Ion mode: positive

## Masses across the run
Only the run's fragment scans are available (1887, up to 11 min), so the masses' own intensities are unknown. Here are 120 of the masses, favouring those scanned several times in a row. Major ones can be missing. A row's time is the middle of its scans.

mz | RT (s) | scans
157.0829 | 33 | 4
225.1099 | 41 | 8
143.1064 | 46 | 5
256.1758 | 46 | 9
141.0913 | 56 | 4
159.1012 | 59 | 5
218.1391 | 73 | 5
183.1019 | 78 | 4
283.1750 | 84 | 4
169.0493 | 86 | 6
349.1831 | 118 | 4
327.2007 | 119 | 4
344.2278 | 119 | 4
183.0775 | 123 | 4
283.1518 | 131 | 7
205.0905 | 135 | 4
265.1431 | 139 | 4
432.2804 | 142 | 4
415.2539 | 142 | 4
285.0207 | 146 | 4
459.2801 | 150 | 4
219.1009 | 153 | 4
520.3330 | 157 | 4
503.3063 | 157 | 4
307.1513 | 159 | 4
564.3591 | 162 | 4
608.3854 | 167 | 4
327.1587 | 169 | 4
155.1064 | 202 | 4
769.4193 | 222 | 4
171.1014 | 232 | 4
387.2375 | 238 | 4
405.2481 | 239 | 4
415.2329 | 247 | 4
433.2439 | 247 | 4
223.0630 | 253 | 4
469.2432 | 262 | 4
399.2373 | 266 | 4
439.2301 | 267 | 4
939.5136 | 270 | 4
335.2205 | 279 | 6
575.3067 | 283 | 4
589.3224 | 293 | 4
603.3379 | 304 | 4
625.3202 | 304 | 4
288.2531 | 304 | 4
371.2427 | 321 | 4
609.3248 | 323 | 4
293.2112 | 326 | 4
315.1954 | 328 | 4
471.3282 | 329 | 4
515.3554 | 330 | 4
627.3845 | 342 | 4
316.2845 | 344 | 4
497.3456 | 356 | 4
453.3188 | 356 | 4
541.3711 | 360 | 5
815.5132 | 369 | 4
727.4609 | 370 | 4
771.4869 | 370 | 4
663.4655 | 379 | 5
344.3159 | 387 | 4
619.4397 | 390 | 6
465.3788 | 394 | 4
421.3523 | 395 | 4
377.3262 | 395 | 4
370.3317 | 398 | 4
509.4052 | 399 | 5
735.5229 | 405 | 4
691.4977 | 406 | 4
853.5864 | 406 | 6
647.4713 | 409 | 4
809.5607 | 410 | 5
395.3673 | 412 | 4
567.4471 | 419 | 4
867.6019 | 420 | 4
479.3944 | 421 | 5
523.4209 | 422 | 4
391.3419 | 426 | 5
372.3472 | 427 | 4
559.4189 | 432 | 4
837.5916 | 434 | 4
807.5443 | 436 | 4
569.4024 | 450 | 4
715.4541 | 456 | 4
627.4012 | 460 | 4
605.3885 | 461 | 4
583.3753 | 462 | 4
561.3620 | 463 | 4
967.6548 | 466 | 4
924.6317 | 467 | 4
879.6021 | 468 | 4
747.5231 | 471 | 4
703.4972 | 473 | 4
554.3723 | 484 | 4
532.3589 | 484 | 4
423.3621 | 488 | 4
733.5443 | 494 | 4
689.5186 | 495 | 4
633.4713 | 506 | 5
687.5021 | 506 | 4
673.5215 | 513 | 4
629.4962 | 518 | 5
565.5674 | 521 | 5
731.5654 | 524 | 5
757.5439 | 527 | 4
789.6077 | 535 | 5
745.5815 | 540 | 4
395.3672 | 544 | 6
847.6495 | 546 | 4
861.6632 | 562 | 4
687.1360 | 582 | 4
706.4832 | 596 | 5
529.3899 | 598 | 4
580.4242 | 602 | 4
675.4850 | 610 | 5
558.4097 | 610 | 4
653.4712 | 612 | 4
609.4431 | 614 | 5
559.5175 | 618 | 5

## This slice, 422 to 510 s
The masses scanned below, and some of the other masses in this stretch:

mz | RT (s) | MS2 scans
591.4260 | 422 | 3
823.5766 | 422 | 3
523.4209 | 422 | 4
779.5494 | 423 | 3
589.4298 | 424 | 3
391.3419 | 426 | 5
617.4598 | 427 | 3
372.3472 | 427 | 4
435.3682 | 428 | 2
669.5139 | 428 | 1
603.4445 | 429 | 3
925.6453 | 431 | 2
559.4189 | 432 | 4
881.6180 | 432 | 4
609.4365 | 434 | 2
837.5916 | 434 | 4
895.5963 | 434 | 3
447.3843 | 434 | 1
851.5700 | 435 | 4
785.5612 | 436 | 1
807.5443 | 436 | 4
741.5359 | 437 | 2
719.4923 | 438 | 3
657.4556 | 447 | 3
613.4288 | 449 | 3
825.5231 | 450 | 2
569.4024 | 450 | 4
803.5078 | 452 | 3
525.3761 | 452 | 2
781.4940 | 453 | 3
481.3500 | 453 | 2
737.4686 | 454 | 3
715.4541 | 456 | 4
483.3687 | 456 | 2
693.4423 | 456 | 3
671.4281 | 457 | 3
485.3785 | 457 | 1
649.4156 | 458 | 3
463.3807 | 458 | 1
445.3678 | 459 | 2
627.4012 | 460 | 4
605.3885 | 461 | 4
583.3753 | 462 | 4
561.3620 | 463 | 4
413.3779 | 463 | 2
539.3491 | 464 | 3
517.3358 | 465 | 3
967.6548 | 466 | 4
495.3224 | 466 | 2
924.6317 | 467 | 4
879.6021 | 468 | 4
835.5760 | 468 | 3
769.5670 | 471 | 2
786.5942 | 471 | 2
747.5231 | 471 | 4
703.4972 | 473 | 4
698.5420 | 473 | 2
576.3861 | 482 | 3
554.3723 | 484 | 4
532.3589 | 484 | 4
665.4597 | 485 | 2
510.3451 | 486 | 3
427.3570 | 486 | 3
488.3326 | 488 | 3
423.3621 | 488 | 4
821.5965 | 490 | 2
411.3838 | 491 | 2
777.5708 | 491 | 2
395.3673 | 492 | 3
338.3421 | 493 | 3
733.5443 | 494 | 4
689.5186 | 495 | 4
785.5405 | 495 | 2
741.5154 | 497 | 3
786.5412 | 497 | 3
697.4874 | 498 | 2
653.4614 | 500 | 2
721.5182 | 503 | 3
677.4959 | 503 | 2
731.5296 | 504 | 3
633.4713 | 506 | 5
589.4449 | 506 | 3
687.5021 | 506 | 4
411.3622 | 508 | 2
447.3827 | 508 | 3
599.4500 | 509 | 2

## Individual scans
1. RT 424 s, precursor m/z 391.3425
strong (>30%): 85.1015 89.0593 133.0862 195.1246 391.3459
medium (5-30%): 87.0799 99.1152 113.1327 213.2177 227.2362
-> Ion C22H47O5+, likely [M+H]+ of C22H46O5; structure open.
Peak formulas, by exact mass: 391.3459 C22H47O5+ (precursor); 227.2362 C15H31O+; 113.1327 C8H17+; 87.0799 C5H11O+; 85.1015 C6H13+

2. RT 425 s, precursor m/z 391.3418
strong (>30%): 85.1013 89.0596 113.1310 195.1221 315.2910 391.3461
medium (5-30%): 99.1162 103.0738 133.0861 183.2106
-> Formula candidates: C22H47O5+, score 0.58. The first would be C22H46O5 as [M+H]+. Under C22H47O5+: peaks explained: 195.1221 C8H19O5+, 183.2106 C13H27+, 99.1162 C7H15+, 85.1013 C6H13+. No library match.

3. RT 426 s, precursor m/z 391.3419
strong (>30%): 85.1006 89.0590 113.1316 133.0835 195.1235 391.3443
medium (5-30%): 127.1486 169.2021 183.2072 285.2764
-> Small ions: 127.1486 C9H19+, 113.1316 C8H17+, 89.0590 C4H9O2+, 85.1006 C6H13+. No formula scored well. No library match.

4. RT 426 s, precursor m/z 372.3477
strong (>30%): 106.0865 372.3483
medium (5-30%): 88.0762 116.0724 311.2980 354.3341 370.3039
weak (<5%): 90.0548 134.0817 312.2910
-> Tentatively N,N-bis(2-hydroxyethyl)octadecanamide, CCCCCCCCCCCCCCCCCC(=O)N(CCO)CCO or a related isomer (C22H45NO3, [M+H]+). A better scan would help confirm this.
Peak formulas, by exact mass: 372.3483 C22H46NO3+ (precursor); 134.0817 C5H12NO3+; 106.0865 C4H12NO2+; 90.0548 C3H8NO2+; 88.0762 C4H10NO+

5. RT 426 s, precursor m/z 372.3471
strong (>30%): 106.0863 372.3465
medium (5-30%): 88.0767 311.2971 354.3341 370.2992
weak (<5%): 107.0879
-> Tentatively N,N-bis(2-hydroxyethyl)octadecanamide, CCCCCCCCCCCCCCCCCC(=O)N(CCO)CCO or a related isomer (C22H45NO3, [M+H]+). Likely class: Fatty Acyls. A better scan would help confirm this.
Peak formulas, by exact mass: 372.3465 C22H46NO3+ (precursor); 106.0863 C4H12NO2+

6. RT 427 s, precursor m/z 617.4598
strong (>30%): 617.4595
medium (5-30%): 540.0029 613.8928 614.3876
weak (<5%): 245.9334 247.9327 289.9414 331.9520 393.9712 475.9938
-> No formula scored well. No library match.

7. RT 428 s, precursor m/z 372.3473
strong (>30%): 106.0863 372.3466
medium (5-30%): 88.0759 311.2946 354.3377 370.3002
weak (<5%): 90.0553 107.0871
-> [M+H]+ of C22H45NO3; probably N,N-bis(2-hydroxyethyl)octadecanamide, CCCCCCCCCCCCCCCCCC(=O)N(CCO)CCO or a near isomer.
Peak formulas, by exact mass: 372.3466 C22H46NO3+ (precursor); 354.3377 C22H44NO2+ (H2O lost); 311.2946 C20H39O2+ (C2H7NO lost); 106.0863 C4H12NO2+; 90.0553 C3H8NO2+; 88.0759 C4H10NO+

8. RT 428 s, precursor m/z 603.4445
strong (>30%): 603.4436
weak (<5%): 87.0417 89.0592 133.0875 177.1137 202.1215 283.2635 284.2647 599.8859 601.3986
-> Best ion formula, uncertain: C31H64NaO9+. Another ion of the same compound would help confirm this.

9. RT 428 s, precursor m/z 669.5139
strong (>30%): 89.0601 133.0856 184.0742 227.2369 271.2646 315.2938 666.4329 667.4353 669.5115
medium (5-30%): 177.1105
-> Small ions: 133.0856 C6H13O3+, 89.0601 C4H9O2+. No formula scored well. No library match.

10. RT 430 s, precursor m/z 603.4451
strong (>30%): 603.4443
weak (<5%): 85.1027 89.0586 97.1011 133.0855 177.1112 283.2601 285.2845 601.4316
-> Best ion formula, uncertain: C31H64NaO9+. Another ion of the same compound would help confirm this.

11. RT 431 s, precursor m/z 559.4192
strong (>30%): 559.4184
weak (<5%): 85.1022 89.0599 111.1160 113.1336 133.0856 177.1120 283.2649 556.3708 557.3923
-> Ion C29H60NaO8+, likely [M+Na]+ of C29H60O8; structure open. A better scan would help confirm this.
Peak formulas, by exact mass: 559.4184 C29H60NaO8+ (precursor); 111.1160 C8H15+
Candidates for C29H60O8 [M+Na]+, with the chance of each: CCCCCCCCCCCCCCCOCCOCCOCCOCCOCCOCCOCCO (0.08); CCCCCCCCCCCCOCCOCCOCCOCCOCCCCCOCCOCCO (0.06); not listed (0.86)

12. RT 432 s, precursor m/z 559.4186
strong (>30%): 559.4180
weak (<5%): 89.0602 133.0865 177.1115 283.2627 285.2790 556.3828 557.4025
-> Ion C29H60NaO8+, likely [M+Na]+ of C29H60O8; structure open. A better scan would help confirm this.
Peak formulas, by exact mass: 559.4180 C29H60NaO8+ (precursor); 285.2790 C18H37O2+; 283.2627 C18H35O2+
Candidates for C29H60O8 [M+Na]+, with the chance of each: CCCCCCCCCCCCCCCOCCOCCOCCOCCOCCOCCOCCO (0.08); CCCCCCCCCCCCOCCOCCOCCOCCOCCCCCOCCOCCO (0.06); not listed (0.86)

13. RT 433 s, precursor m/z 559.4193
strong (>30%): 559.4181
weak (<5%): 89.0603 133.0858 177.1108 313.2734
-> Ion C29H60NaO8+, likely [M+Na]+ of C29H60O8; structure open. A better scan would help confirm this.
Peak formulas, by exact mass: 559.4181 C29H60NaO8+ (precursor); 313.2734 C19H37O3+
Candidates for C29H60O8 [M+Na]+, with the chance of each: CCCCCCCCCCCCCCCOCCOCCOCCOCCOCCOCCOCCO (0.08); CCCCCCCCCCCCOCCOCCOCCOCCOCCCCCOCCOCCO (0.06); not listed (0.86)

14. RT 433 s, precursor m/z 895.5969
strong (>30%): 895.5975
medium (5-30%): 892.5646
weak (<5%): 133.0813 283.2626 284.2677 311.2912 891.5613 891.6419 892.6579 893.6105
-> Best ion formula, uncertain: C44H88NaO16+. Another ion of the same compound would help confirm this.

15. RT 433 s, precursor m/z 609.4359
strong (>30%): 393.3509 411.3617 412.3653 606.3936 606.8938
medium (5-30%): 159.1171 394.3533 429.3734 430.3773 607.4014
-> Precursor loses C6H12O6 to 429.3734. Small ions: 159.1171 C12H15+. No formula scored well. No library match.

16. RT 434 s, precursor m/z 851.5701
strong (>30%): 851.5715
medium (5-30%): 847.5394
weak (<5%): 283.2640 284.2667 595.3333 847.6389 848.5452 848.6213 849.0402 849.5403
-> Best ion formula, uncertain: C42H84NaO15+. Another ion of the same compound would help confirm this.

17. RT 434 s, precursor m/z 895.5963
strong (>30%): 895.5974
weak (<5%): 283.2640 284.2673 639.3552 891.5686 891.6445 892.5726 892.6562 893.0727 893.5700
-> Best ion formula, uncertain: C44H88NaO16+. Another ion of the same compound would help confirm this.

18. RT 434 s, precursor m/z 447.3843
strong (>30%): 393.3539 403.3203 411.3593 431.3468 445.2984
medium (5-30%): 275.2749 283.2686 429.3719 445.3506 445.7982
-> Precursor loses H2O to 429.3719. No formula scored well. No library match.

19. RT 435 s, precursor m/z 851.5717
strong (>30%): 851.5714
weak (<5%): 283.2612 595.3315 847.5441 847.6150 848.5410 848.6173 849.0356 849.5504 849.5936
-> Best ion formula, uncertain: C42H84NaO15+. Another ion of the same compound would help confirm this.

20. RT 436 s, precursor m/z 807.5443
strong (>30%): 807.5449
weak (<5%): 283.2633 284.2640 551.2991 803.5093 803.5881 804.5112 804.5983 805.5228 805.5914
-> Best ion formula, uncertain: C40H80NaO14+. Another ion of the same compound would help confirm this.

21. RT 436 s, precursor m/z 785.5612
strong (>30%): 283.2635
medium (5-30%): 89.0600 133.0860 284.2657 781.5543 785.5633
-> Tentatively CCCCCCCCCCCCCCCC(=O)OCCOCCOCCOCCOCCOCCOCCOCCOCCOCCOCCOCCO or a related isomer (C40H80O14, [M+H]+).
Peak formulas, by exact mass: 785.5633 C40H81O14+ (precursor); 283.2635 C18H35O2+; 133.0860 C6H13O3+; 89.0600 C4H9O2+

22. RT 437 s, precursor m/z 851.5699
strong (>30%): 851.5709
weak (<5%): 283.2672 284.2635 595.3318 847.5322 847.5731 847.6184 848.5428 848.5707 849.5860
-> Best ion formula, uncertain: C42H84NaO15+. Another ion of the same compound would help confirm this.

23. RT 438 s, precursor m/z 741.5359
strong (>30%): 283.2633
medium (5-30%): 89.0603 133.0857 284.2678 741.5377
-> Tentatively CCCCCCCCCCCCCCCC(=O)OCCOCCOCCOCCOCCOCCOCCOCCOCCOCCOCCO or a related isomer (C38H76O13, [M+H]+).
Peak formulas, by exact mass: 741.5377 C38H77O13+ (precursor); 283.2633 C18H35O2+; 133.0857 C6H13O3+; 89.0603 C4H9O2+

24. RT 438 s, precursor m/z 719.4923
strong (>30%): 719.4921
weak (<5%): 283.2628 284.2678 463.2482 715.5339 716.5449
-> Best ion formula, uncertain: C36H72NaO12+. A better scan would help confirm this.

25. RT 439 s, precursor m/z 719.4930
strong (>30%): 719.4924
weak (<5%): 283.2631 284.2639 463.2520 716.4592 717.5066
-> Best ion formula, uncertain: C36H72NaO12+. A better scan would help confirm this.

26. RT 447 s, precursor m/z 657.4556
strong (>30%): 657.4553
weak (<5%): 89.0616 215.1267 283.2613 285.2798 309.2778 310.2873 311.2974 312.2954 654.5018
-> Composition C34H66NaO10+; not identified further. A better scan would help confirm this.

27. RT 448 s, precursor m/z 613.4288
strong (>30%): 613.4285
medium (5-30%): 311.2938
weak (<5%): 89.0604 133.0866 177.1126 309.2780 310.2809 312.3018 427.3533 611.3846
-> Ion C32H62NaO9+, likely [M+Na]+ of C32H62O9; structure open. A better scan would help confirm this.
Peak formulas, by exact mass: 311.2938 C20H39O2+; 309.2780 C20H37O2+
Candidates for C32H62O9 [M+Na]+, with the chance of each: CCCCCCCCC=CCCCCCCCC(=O)OCCOCCOCCOCCOCCOCCOCCO (in silico) (0.13); not listed (0.87)

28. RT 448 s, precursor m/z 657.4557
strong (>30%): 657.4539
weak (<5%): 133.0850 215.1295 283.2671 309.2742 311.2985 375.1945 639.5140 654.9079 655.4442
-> Best ion formula, uncertain: C34H66NaO10+. A better scan would help confirm this.

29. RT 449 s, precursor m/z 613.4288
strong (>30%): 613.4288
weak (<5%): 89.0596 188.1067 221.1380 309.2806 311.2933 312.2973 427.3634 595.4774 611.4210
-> Composition C32H62NaO9+; not identified further. A better scan would help confirm this.

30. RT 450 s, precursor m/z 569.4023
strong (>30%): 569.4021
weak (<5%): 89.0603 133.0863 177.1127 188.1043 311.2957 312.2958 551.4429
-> Best ion formula, uncertain: C30H58NaO8+. A better scan would help confirm this.

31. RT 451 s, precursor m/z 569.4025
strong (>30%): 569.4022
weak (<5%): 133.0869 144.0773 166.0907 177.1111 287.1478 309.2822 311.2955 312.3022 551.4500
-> Best ion formula, uncertain: C30H58NaO8+. A better scan would help confirm this.
Peak formulas, by exact mass: 569.4022 C30H58NaO8+ (precursor); 311.2955 C20H39O2+; 287.1478 C14H23O6+
Candidates for C30H58O8 [M+Na]+, with the chance of each: CCCCCCCCC=CCCCCCCCC(=O)OCCOCCOCCOCCOCCOCCO (0.26); not listed (0.74)

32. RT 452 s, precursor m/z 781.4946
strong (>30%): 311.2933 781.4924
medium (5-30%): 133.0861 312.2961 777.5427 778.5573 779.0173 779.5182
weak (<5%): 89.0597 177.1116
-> Small ions: 133.0861 C6H13O3+, 89.0597 C4H9O2+. No formula scored well. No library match.

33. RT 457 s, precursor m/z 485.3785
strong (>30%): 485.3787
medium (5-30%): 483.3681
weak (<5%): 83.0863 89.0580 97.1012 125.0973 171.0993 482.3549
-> Best ion formula, uncertain: C26H54NaO6+. A better scan would help confirm this.

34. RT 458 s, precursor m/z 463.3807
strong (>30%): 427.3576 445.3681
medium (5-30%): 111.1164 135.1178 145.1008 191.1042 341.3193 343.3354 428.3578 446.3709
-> Ion C29H51O4+, likely [M+H]+ of C29H50O4; structure open.
Peak formulas, by exact mass: 445.3681 C29H49O3+ (H2O lost); 427.3576 C29H47O2+ (2 H2O lost); 343.3354 C25H43+; 341.3193 C25H41+; 145.1008 C11H13+; 111.1164 C8H15+
Candidates for C29H50O4 [M+H]+, with the chance of each: CCC(CCC(C)C1CCC2C3COC(=O)C4CC(O)C(O)CC4(C)C3CCC12C)C(C)C (0.10); not listed (0.90)

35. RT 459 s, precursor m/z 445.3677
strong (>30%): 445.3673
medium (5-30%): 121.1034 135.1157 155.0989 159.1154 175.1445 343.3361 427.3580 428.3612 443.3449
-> Composition C29H49O3+; not identified further.

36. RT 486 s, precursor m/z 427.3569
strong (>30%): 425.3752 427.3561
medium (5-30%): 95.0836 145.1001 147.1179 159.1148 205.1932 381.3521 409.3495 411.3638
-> Composition C29H47O2+; not identified further.

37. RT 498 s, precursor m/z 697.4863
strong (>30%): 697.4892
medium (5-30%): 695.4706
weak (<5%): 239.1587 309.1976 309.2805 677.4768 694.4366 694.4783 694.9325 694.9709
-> No formula scored well. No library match.

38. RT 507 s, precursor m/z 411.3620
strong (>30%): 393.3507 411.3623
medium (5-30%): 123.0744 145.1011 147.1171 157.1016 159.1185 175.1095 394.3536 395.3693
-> Ion C29H47O+, likely [M+H]+ of C29H46O; structure open.

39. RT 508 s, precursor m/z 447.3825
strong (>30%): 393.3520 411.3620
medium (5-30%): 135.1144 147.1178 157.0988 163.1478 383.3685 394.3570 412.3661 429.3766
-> Best ion formula, uncertain: C29H51O3+. Another ion of the same compound would help confirm this.
Peak formulas, by exact mass: 411.3620 C29H47O+ (2 H2O lost); 393.3520 C29H45+ (3 H2O lost); 383.3685 C28H47+ (CH2O2 + H2O lost); 163.1478 C12H19+

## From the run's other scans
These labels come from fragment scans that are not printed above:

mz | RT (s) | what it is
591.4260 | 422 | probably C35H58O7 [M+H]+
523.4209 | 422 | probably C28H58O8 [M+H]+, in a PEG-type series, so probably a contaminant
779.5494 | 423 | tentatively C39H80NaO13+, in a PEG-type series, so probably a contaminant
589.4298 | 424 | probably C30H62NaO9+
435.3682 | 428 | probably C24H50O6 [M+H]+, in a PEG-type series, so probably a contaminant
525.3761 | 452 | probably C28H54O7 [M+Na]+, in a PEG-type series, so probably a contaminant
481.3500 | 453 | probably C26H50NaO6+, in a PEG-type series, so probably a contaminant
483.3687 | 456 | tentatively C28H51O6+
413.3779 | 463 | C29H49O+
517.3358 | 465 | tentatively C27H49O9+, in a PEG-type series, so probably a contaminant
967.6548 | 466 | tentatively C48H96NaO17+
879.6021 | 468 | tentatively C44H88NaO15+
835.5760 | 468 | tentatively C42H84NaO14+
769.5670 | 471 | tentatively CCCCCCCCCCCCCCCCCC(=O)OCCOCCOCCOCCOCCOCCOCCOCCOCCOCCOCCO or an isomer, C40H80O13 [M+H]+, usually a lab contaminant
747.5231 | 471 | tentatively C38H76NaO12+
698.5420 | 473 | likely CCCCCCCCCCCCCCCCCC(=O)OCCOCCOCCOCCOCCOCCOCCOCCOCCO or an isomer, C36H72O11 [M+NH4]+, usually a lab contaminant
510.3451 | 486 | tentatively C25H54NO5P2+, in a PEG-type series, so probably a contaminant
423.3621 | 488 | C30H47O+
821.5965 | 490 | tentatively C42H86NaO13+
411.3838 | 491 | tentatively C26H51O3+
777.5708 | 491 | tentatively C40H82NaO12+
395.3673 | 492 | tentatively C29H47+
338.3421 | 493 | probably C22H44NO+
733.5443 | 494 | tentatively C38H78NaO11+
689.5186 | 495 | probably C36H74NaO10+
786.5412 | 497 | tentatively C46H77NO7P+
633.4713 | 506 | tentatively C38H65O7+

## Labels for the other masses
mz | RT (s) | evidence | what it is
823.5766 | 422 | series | likely an ethoxylated polymer, in a series with steps of C2H4O
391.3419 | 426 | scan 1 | probably C22H46O5 [M+H]+, in a PEG-type series, so probably a contaminant
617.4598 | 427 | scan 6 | no label
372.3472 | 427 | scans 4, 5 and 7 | likely N,N-bis(2-hydroxyethyl)octadecanamide or an isomer, C22H45NO3 [M+H]+, usually a lab contaminant
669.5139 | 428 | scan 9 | no label
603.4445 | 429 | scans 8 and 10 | tentatively C31H64NaO9+, in a PEG-type series, so probably a contaminant
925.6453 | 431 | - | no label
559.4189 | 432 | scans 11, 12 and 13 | probably C29H60O8 [M+Na]+, in a PEG-type series, so probably a contaminant
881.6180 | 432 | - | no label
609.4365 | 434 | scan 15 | no label
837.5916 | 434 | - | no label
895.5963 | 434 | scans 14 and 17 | tentatively C44H88NaO16+, in a PEG-type series, so probably a contaminant
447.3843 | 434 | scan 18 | no label
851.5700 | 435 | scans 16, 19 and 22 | tentatively C42H84NaO15+, in a PEG-type series, so probably a contaminant
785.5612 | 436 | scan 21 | tentatively CCCCCCCCCCCCCCCC(=O)OCCOCCOCCOCCOCCOCCOCCOCCOCCOCCOCCOCCO or an isomer, C40H80O14 [M+H]+, usually a lab contaminant
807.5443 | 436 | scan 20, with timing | probably [M+Na]+ of the molecule that gives 785.5612 (C40H80O14), usually a lab contaminant
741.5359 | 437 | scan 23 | tentatively CCCCCCCCCCCCCCCC(=O)OCCOCCOCCOCCOCCOCCOCCOCCOCCOCCOCCO or an isomer, C38H76O13 [M+H]+, usually a lab contaminant
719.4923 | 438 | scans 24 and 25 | tentatively C36H72NaO12+, in a PEG-type series, so probably a contaminant
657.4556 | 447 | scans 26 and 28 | probably C34H66NaO10+, in a PEG-type series, so probably a contaminant
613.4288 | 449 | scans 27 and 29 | probably C32H62O9 [M+Na]+, in a PEG-type series, so probably a contaminant
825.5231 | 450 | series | likely an ethoxylated polymer, in a series with steps of C2H4O
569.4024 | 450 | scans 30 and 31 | tentatively C30H58NaO8+, in a PEG-type series, so probably a contaminant
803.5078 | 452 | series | likely an ethoxylated polymer, in a series with steps of C2H4O
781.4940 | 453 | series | likely an ethoxylated polymer, in a series with steps of C2H4O
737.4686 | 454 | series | likely an ethoxylated polymer, in a series with steps of C2H4O
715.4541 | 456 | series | likely an ethoxylated polymer, in a series with steps of C2H4O
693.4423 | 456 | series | likely an ethoxylated polymer, in a series with steps of C2H4O
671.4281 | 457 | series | likely an ethoxylated polymer, in a series with steps of C2H4O
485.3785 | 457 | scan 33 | tentatively C26H54NaO6+
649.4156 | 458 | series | likely an ethoxylated polymer, in a series with steps of C2H4O
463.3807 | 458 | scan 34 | probably C29H50O4 [M+H]+
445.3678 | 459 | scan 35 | probably C29H49O3+
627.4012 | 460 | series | likely an ethoxylated polymer, in a series with steps of C2H4O
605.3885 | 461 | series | likely an ethoxylated polymer, in a series with steps of C2H4O
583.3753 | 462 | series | likely an ethoxylated polymer, in a series with steps of C2H4O
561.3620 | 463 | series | likely an ethoxylated polymer, in a series with steps of C2H4O
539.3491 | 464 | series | likely an ethoxylated polymer, in a series with steps of C2H4O
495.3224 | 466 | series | likely an ethoxylated polymer, in a series with steps of C2H4O
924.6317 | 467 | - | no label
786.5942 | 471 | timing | probably [M+NH4]+ of the molecule that gives 769.5670 (C40H80O13), usually a lab contaminant
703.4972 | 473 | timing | probably [M+Na]+ of the molecule that gives 698.5420 (C36H72O11), usually a lab contaminant
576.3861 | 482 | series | likely an ethoxylated polymer, in a series with steps of C2H4O
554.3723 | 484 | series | likely an ethoxylated polymer, in a series with steps of C2H4O
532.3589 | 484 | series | likely an ethoxylated polymer, in a series with steps of C2H4O
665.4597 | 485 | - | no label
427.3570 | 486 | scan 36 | probably C29H47O2+
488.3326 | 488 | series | likely an ethoxylated polymer, in a series with steps of C2H4O
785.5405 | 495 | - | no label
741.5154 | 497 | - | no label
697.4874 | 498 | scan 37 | no label
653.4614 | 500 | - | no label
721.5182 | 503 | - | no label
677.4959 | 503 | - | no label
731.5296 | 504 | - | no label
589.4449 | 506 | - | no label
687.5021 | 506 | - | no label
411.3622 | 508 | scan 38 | probably C29H46O [M+H]+
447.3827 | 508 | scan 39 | tentatively C29H51O3+
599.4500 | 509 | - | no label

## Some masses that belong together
- At 436 s, 2 masses probably come from one molecule, tentatively CCCCCCCCCCCCCCCC(=O)OCCOCCOCCOCCOCCOCCOCCOCCOCCOCCOCCOCCO or an isomer (C40H80O14), usually a lab contaminant: 785.5612 [M+H]+ and 807.5443 [M+Na]+.
- At 471 s, 2 masses probably come from one molecule, tentatively CCCCCCCCCCCCCCCCCC(=O)OCCOCCOCCOCCOCCOCCOCCOCCOCCOCCOCCO or an isomer (C40H80O13), usually a lab contaminant: 769.5670 [M+H]+ and 786.5942 [M+NH4]+.
- At 473 s, 2 masses probably come from one molecule, likely CCCCCCCCCCCCCCCCCC(=O)OCCOCCOCCOCCOCCOCCOCCOCCOCCO or an isomer (C36H72O11), usually a lab contaminant: 698.5420 [M+NH4]+ and 703.4972 [M+Na]+.